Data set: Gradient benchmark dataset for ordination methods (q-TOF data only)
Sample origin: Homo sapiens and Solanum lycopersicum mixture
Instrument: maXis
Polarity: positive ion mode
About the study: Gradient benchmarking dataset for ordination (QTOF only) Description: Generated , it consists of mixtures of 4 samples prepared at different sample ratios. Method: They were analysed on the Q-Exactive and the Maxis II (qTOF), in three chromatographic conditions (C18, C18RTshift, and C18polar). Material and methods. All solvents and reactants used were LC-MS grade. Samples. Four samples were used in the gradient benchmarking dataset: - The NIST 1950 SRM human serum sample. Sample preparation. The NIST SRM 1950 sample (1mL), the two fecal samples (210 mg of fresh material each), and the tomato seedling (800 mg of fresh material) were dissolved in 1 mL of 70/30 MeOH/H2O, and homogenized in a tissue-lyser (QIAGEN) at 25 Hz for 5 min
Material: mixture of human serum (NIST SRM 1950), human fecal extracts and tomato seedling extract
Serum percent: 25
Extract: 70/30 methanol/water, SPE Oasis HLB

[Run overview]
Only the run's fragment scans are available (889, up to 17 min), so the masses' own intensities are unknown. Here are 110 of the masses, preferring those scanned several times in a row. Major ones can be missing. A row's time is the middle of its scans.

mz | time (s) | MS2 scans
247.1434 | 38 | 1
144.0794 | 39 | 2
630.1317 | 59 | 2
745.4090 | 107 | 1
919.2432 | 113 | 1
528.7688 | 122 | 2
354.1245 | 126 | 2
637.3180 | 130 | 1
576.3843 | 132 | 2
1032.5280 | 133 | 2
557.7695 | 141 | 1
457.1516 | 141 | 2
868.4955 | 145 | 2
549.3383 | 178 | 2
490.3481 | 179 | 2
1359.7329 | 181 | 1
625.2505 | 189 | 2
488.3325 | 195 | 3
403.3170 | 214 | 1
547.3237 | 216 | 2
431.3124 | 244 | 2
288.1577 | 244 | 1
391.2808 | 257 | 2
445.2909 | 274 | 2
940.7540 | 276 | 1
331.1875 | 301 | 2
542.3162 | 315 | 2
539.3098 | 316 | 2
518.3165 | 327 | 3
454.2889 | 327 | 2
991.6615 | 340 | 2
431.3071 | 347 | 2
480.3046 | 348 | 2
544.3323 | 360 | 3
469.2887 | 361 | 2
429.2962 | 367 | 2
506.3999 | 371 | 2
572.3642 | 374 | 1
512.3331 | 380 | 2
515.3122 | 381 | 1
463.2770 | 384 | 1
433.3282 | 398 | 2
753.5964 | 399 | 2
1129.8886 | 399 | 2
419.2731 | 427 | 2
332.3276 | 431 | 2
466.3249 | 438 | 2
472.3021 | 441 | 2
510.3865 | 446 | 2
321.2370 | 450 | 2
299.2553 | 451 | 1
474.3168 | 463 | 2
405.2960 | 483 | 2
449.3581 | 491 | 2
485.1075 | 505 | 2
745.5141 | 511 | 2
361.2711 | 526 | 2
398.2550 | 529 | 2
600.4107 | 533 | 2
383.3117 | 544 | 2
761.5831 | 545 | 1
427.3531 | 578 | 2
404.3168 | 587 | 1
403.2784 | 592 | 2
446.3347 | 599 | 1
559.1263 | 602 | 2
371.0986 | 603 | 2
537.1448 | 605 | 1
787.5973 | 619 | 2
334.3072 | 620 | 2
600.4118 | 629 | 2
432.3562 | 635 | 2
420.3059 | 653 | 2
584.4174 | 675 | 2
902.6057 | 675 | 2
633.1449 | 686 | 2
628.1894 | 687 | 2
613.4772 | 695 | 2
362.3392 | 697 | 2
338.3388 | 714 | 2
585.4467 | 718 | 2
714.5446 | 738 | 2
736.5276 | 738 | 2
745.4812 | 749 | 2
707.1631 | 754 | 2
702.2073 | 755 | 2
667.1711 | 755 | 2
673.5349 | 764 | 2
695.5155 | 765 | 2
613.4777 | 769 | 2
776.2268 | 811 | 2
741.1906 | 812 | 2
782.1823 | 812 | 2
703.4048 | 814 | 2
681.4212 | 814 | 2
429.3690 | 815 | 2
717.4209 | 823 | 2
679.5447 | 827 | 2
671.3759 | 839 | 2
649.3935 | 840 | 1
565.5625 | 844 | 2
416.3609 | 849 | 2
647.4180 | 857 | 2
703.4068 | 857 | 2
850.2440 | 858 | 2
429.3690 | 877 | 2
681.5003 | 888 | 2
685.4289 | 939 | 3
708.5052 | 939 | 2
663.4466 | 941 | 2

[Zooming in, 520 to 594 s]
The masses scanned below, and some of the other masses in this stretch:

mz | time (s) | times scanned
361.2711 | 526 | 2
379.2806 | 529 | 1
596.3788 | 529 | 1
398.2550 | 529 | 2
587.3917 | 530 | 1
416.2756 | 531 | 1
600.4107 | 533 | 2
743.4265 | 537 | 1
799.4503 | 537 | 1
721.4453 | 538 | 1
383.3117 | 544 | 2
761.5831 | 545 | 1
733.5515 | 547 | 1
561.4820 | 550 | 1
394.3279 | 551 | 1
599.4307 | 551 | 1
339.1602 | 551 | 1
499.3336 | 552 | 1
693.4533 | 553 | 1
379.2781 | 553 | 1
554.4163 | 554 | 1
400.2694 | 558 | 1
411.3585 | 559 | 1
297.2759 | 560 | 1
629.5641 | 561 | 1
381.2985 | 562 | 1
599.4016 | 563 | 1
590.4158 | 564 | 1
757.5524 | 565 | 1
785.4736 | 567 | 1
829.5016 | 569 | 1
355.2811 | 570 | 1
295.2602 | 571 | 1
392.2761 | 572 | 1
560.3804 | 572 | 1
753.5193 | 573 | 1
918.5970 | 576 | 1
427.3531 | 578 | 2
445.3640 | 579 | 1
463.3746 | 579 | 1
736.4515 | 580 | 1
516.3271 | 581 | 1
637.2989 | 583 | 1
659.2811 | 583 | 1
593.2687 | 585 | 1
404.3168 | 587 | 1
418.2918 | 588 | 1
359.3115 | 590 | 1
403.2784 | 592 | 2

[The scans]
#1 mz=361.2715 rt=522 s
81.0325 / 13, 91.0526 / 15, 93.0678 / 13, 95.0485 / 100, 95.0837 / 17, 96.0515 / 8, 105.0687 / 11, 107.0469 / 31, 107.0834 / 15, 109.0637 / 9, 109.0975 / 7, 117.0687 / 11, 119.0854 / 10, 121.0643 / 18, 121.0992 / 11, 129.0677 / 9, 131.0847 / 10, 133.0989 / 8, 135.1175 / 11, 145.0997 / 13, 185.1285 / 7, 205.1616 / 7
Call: Small ions: 131.0847 C10H11+, 121.0643 C8H9O+, 119.0854 C9H11+, 117.0687 C9H9+.

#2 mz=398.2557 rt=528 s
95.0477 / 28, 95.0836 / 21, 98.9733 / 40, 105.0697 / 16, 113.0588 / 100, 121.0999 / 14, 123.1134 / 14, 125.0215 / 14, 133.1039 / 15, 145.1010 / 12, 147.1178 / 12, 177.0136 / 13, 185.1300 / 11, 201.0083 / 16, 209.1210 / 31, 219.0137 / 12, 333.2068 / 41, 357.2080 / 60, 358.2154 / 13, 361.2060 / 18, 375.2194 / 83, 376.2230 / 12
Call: Small ions: 145.1010 C11H13+, 105.0697 C8H9+.

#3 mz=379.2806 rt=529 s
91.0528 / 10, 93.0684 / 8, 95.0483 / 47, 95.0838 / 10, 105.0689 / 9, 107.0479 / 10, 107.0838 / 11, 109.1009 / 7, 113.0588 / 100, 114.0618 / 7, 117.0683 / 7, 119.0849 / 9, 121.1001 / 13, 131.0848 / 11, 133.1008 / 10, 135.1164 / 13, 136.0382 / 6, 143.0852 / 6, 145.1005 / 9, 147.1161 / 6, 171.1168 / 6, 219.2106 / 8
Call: Ion C23H39O4+, likely [M+H]+ of C23H38O4; structure open. Estimated probability 0.71.
Candidates for C23H38O4 [M+H]+, with the chance of each: Persenone A, CCCCCC=CCC=CCCCCCC=CC(=O)CC(O)COC(C)=O, p=0.31; none of these, p=0.69
Assigned peaks: m/z 95.0483 C6H7O+; m/z 105.0689 C8H9+; m/z 107.0479 C7H7O+; m/z 109.1009 C8H13+; m/z 113.0588 C6H9O2+; m/z 119.0849 C9H11+; m/z 121.1001 C9H13+; m/z 131.0848 C10H11+; m/z 133.1008 C10H13+; m/z 135.1164 C10H15+; m/z 143.0852 C11H11+; m/z 145.1005 C11H13+; m/z 147.1161 C11H15+; m/z 171.1168 C13H15+; m/z 219.2106 C16H27+

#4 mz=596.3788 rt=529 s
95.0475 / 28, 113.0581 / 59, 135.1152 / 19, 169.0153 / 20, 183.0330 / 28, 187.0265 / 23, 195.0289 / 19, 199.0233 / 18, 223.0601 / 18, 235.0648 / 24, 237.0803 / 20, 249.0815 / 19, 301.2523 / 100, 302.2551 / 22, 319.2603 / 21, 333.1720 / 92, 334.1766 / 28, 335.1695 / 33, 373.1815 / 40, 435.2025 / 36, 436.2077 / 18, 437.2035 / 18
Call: Unknown.

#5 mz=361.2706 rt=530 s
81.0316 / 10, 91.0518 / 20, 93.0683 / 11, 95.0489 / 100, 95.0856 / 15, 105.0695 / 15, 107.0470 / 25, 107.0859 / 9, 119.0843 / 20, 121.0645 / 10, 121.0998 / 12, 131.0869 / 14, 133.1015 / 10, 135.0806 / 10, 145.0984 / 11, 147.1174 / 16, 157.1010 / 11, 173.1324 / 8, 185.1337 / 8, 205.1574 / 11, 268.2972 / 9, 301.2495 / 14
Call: Elutes with scan 3, and the two masses fit one molecule, C23H38O4, as [M+H]+ there and [M+H-H2O]+ here. So this ion is probably C23H37O3+.
Assigned peaks: m/z 95.0489 C6H7O+; m/z 95.0856 C7H11+; m/z 105.0695 C8H9+; m/z 107.0859 C8H11+; m/z 119.0843 C9H11+; m/z 121.0645 C8H9O+; m/z 121.0998 C9H13+; m/z 133.1015 C10H13+; m/z 135.0806 C9H11O+; m/z 157.1010 C12H13+; m/z 173.1324 C13H17+; m/z 205.1574 C14H21O+

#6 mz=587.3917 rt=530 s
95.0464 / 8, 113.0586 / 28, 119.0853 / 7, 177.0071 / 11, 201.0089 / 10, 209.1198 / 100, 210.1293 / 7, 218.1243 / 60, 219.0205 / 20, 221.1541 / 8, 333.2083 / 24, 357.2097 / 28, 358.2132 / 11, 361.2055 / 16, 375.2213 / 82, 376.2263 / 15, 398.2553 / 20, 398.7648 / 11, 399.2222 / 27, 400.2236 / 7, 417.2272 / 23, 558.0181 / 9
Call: Small ions: 119.0853 C9H11+.

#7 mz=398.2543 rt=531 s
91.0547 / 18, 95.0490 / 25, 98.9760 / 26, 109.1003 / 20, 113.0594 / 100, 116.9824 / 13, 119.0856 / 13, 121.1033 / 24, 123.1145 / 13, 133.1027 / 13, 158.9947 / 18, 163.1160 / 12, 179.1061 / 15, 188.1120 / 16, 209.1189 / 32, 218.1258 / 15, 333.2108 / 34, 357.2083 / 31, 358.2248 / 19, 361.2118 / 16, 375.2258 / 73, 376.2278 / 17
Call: Small ions: 119.0856 C9H11+, 113.0594 C6H9O2+, 109.1003 C8H13+, 95.0490 C6H7O+, 91.0547 C7H7+.

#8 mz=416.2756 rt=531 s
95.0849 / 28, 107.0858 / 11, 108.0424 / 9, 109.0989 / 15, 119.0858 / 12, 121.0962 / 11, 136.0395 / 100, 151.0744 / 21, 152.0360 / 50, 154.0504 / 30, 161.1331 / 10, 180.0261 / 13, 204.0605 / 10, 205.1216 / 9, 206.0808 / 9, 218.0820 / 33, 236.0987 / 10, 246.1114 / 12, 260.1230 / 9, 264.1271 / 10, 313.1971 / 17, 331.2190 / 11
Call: Small ions: 121.0962 C4H13N2O2+, 119.0858 C9H11+, 107.0858 C8H11+, 95.0849 C7H11+.

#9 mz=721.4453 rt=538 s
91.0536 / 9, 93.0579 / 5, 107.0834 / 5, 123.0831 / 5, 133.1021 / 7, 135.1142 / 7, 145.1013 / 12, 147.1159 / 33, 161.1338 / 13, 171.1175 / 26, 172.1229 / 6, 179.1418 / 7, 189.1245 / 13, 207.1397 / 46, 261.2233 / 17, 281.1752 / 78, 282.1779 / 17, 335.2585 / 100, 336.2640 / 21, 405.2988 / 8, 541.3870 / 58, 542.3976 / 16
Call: Precursor loses C6H12O6 to 541.3870. Small ions: 147.1159 C11H15+, 145.1013 C11H13+, 91.0536 C7H7+.

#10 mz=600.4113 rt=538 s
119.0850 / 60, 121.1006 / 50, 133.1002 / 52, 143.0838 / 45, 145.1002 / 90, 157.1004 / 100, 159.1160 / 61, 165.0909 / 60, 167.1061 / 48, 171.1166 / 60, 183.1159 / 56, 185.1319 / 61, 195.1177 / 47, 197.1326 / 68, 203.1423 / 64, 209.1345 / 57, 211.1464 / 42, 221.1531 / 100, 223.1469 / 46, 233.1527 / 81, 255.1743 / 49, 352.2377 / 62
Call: Small ions: 171.1166 C13H15+, 165.0909 C10H13O2+, 159.1160 C12H15+, 157.1004 C12H13+, 145.1002 C11H13+, 133.1002 C10H13+, 121.1006 C9H13+, 119.0850 C9H11+.

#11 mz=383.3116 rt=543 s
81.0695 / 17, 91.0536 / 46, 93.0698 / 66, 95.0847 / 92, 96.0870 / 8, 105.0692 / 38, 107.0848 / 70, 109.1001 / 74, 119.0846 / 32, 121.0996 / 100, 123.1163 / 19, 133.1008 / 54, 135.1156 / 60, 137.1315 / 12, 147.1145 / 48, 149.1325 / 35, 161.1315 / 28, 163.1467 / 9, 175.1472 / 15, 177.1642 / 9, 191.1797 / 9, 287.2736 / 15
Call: Ion C23H43O4+, likely [M+H]+ of C23H42O4; structure open. Estimated probability 0.96.
Assigned peaks: m/z 81.0695 C6H9+; m/z 91.0536 C7H7+; m/z 93.0698 C7H9+; m/z 95.0847 C7H11+; m/z 105.0692 C8H9+; m/z 107.0848 C8H11+; m/z 109.1001 C8H13+; m/z 119.0846 C9H11+; m/z 123.1163 C9H15+; m/z 133.1008 C10H13+; m/z 135.1156 C10H15+; m/z 137.1315 C10H17+; m/z 149.1325 C11H17+; m/z 161.1315 C12H17+; m/z 163.1467 C12H19+; m/z 175.1472 C13H19+; m/z 191.1797 C14H23+; m/z 287.2736 C21H35+

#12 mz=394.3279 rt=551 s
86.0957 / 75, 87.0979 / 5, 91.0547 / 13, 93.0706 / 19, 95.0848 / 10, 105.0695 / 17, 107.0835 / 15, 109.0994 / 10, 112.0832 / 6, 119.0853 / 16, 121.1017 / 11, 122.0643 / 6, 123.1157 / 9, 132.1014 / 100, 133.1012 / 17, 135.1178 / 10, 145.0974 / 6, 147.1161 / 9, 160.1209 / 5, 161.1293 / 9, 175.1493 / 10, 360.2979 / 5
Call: Level 3: C24H43NO3 | [M+H]+ | FA 18:2 amide of leucine or isomer.
Assigned peaks: m/z 86.0957 C5H12N+; m/z 91.0547 C7H7+; m/z 93.0706 C7H9+; m/z 95.0848 C7H11+; m/z 105.0695 C8H9+; m/z 119.0853 C9H11+; m/z 121.1017 C9H13+; m/z 123.1157 C9H15+; m/z 132.1014 C6H14NO2+; m/z 133.1012 C10H13+; m/z 147.1161 C11H15+

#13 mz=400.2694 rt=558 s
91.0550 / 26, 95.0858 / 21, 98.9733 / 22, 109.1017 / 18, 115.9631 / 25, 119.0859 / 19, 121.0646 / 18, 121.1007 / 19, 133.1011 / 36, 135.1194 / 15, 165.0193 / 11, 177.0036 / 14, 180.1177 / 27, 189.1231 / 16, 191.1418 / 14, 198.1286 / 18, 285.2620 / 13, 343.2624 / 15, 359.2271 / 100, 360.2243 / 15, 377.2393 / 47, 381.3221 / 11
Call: Small ions: 133.1011 C10H13+, 121.1007 C9H13+, 121.0646 C8H9O+, 119.0859 C9H11+, 95.0858 C7H11+.

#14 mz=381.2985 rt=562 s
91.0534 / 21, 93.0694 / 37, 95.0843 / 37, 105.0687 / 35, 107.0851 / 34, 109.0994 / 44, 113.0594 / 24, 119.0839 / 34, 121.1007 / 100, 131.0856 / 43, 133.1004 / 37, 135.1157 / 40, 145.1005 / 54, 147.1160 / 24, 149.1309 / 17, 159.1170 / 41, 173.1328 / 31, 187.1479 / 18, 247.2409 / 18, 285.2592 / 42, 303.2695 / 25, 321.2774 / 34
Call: Ion C23H41O4+, likely [M+H]+ of C23H40O4; structure open. Estimated probability 0.70.
Assigned peaks: m/z 91.0534 C7H7+; m/z 93.0694 C7H9+; m/z 95.0843 C7H11+; m/z 105.0687 C8H9+; m/z 107.0851 C8H11+; m/z 113.0594 C6H9O2+; m/z 121.1007 C9H13+; m/z 131.0856 C10H11+; m/z 133.1004 C10H13+; m/z 135.1157 C10H15+; m/z 145.1005 C11H13+; m/z 147.1160 C11H15+; m/z 159.1170 C12H15+; m/z 173.1328 C13H17+; m/z 187.1479 C14H19+; m/z 247.2409 C18H31+; m/z 321.2774 C21H37O2+ loss of C2H4O2

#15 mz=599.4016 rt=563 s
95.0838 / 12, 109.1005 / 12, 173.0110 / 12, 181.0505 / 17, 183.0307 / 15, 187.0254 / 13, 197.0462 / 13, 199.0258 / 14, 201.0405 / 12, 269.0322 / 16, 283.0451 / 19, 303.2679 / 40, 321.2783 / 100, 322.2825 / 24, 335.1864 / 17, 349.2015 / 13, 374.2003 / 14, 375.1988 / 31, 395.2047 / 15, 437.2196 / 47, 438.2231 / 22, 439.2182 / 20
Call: Small ions: 109.1005 C8H13+.

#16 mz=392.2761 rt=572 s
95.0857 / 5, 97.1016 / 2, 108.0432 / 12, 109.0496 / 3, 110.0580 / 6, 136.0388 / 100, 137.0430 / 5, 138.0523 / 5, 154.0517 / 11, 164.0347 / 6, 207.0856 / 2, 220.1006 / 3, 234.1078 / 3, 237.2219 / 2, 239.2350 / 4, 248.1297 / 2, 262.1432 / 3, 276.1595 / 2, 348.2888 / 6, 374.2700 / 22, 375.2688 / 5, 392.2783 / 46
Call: Ion C23H38NO4+, likely [M+H]+ of C23H37NO4; structure open. Estimated probability 0.99.
Candidates for C23H37NO4 [M+H]+, with the chance of each: 5-(hexadecanoylamino)-2-hydroxybenzoic acid, CCCCCCCCCCCCCCCC(=O)Nc1ccc(O)c(C(=O)O)c1, p=0.62; none of these, p=0.38
Assigned peaks: m/z 95.0857 C7H11+; m/z 108.0432 C6H6NO+; m/z 136.0388 C7H6NO2+; m/z 348.2888 C22H38NO2+ loss of CO2; m/z 392.2783 C23H38NO4+ (precursor)

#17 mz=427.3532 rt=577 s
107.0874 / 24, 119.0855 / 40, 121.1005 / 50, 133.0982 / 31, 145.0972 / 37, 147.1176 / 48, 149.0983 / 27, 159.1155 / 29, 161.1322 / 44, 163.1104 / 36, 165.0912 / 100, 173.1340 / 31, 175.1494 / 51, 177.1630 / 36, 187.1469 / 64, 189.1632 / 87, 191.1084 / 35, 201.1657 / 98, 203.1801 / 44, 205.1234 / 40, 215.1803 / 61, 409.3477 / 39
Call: The ion is C29H47O2+. This scan alone may not settle the call.

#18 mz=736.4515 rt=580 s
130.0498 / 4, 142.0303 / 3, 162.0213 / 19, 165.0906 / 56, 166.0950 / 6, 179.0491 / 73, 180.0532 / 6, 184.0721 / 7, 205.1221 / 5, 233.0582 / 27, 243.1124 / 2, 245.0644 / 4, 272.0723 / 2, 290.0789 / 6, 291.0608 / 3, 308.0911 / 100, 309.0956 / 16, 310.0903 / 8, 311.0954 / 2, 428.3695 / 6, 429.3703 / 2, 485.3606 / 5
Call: Ion C39H66N3O8S+, likely [M+H]+ of C39H65N3O8S; structure open. Estimated probability 0.89.
Assigned peaks: m/z 162.0213 C5H8NO3S+; m/z 165.0906 C10H13O2+; m/z 179.0491 C13H7O+; m/z 205.1221 C13H17O2+; m/z 245.0644 C10H13O7+; m/z 310.0903 C14H16NO7+; m/z 485.3606 C31H49O4+

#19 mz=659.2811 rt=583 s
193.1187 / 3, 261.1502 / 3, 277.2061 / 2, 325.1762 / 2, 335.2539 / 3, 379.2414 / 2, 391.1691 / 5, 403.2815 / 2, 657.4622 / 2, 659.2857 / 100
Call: Ion C33H50NaO8P2+, likely [M+Na]+ of C33H50O8P2; structure open. Another ion of the same compound would help confirm this. Estimated probability 0.70.
Assigned peaks: m/z 193.1187 C10H18NaO2+; m/z 335.2539 C19H36NaO3+; m/z 659.2857 C33H50NaO8P2+ (precursor)

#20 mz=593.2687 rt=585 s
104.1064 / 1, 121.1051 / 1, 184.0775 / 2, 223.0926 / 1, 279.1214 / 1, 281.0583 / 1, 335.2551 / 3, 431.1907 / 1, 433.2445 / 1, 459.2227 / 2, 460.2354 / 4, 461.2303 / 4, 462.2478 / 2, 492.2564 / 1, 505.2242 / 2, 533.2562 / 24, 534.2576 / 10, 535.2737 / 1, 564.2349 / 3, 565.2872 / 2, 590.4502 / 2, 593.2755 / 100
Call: Precursor loses C5H8O4 to 461.2303. Small ions: 104.1064 C5H14NO+.

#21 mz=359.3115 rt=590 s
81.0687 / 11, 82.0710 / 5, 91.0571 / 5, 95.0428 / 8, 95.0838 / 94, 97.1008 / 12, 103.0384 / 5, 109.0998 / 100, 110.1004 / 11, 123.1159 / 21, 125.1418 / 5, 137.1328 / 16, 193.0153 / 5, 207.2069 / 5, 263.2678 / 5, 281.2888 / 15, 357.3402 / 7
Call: Small ions: 137.1328 C10H17+, 123.1159 C9H15+, 103.0384 C4H7O3+, 97.1008 C7H13+.

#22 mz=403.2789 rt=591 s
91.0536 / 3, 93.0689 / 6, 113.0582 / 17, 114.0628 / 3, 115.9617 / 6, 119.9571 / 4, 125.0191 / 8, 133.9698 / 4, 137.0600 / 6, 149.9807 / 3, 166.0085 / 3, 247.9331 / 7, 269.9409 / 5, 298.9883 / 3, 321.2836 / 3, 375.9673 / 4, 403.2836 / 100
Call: Small ions: 137.0600 C8H9O2+, 93.0689 C7H9+, 91.0536 C7H7+.

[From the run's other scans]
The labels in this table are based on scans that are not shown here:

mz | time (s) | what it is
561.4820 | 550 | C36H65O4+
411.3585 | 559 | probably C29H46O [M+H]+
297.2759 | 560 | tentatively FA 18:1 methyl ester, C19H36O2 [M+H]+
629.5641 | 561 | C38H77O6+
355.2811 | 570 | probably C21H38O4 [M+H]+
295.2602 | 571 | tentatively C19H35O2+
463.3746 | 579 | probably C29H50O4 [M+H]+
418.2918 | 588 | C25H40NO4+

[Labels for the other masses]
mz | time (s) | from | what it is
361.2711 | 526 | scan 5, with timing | probably [M+H-H2O]+ of the molecule that gives 379.2806 (C23H38O4)
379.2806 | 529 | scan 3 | probably C23H38O4 [M+H]+
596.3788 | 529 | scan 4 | not assigned
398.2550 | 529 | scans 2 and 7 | not assigned
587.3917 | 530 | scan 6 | not assigned
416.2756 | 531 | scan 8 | not assigned
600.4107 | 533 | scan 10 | not assigned
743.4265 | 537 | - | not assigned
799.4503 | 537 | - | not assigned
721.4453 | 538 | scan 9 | not assigned
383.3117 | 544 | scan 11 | probably C23H42O4 [M+H]+
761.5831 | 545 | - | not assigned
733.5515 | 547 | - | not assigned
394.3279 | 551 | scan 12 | tentatively FA 18:2 amide of leucine or an isomer, C24H43NO3 [M+H]+
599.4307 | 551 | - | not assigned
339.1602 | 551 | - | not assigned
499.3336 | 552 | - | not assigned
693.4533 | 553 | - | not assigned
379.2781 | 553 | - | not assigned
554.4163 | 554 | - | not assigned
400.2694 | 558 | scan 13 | not assigned
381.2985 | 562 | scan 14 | probably C23H40O4 [M+H]+
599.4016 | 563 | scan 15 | not assigned
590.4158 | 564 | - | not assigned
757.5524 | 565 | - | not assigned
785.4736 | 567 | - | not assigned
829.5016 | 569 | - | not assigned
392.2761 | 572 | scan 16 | probably C23H37NO4 [M+H]+
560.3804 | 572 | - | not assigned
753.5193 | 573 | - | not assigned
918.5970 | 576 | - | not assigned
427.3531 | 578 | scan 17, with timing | probably [M+H-2H2O]+ of the molecule that gives 463.3746 (C29H50O4)
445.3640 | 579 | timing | probably [M+H-H2O]+ of the molecule that gives 463.3746 (C29H50O4)
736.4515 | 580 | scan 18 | probably C39H65N3O8S [M+H]+
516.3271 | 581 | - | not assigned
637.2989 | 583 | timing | probably [M+H]+ of the molecule that gives 659.2811 (C33H50O8P2)
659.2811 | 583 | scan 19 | probably C33H50O8P2 [M+Na]+
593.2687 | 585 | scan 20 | not assigned
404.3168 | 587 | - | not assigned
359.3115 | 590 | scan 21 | not assigned
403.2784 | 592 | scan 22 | not assigned

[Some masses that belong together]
- At 529 s, 2 masses probably come from one molecule, C23H38O4: 379.2806 [M+H]+ and 361.2711 [M+H-H2O]+.
- At 579 s, 3 masses probably come from one molecule, C29H50O4: 463.3746 [M+H]+, 445.3640 [M+H-H2O]+ and 427.3531 [M+H-2H2O]+.
- At 583 s, 2 masses probably come from one molecule, C33H50O8P2: 659.2811 [M+Na]+ and 637.2989 [M+H]+.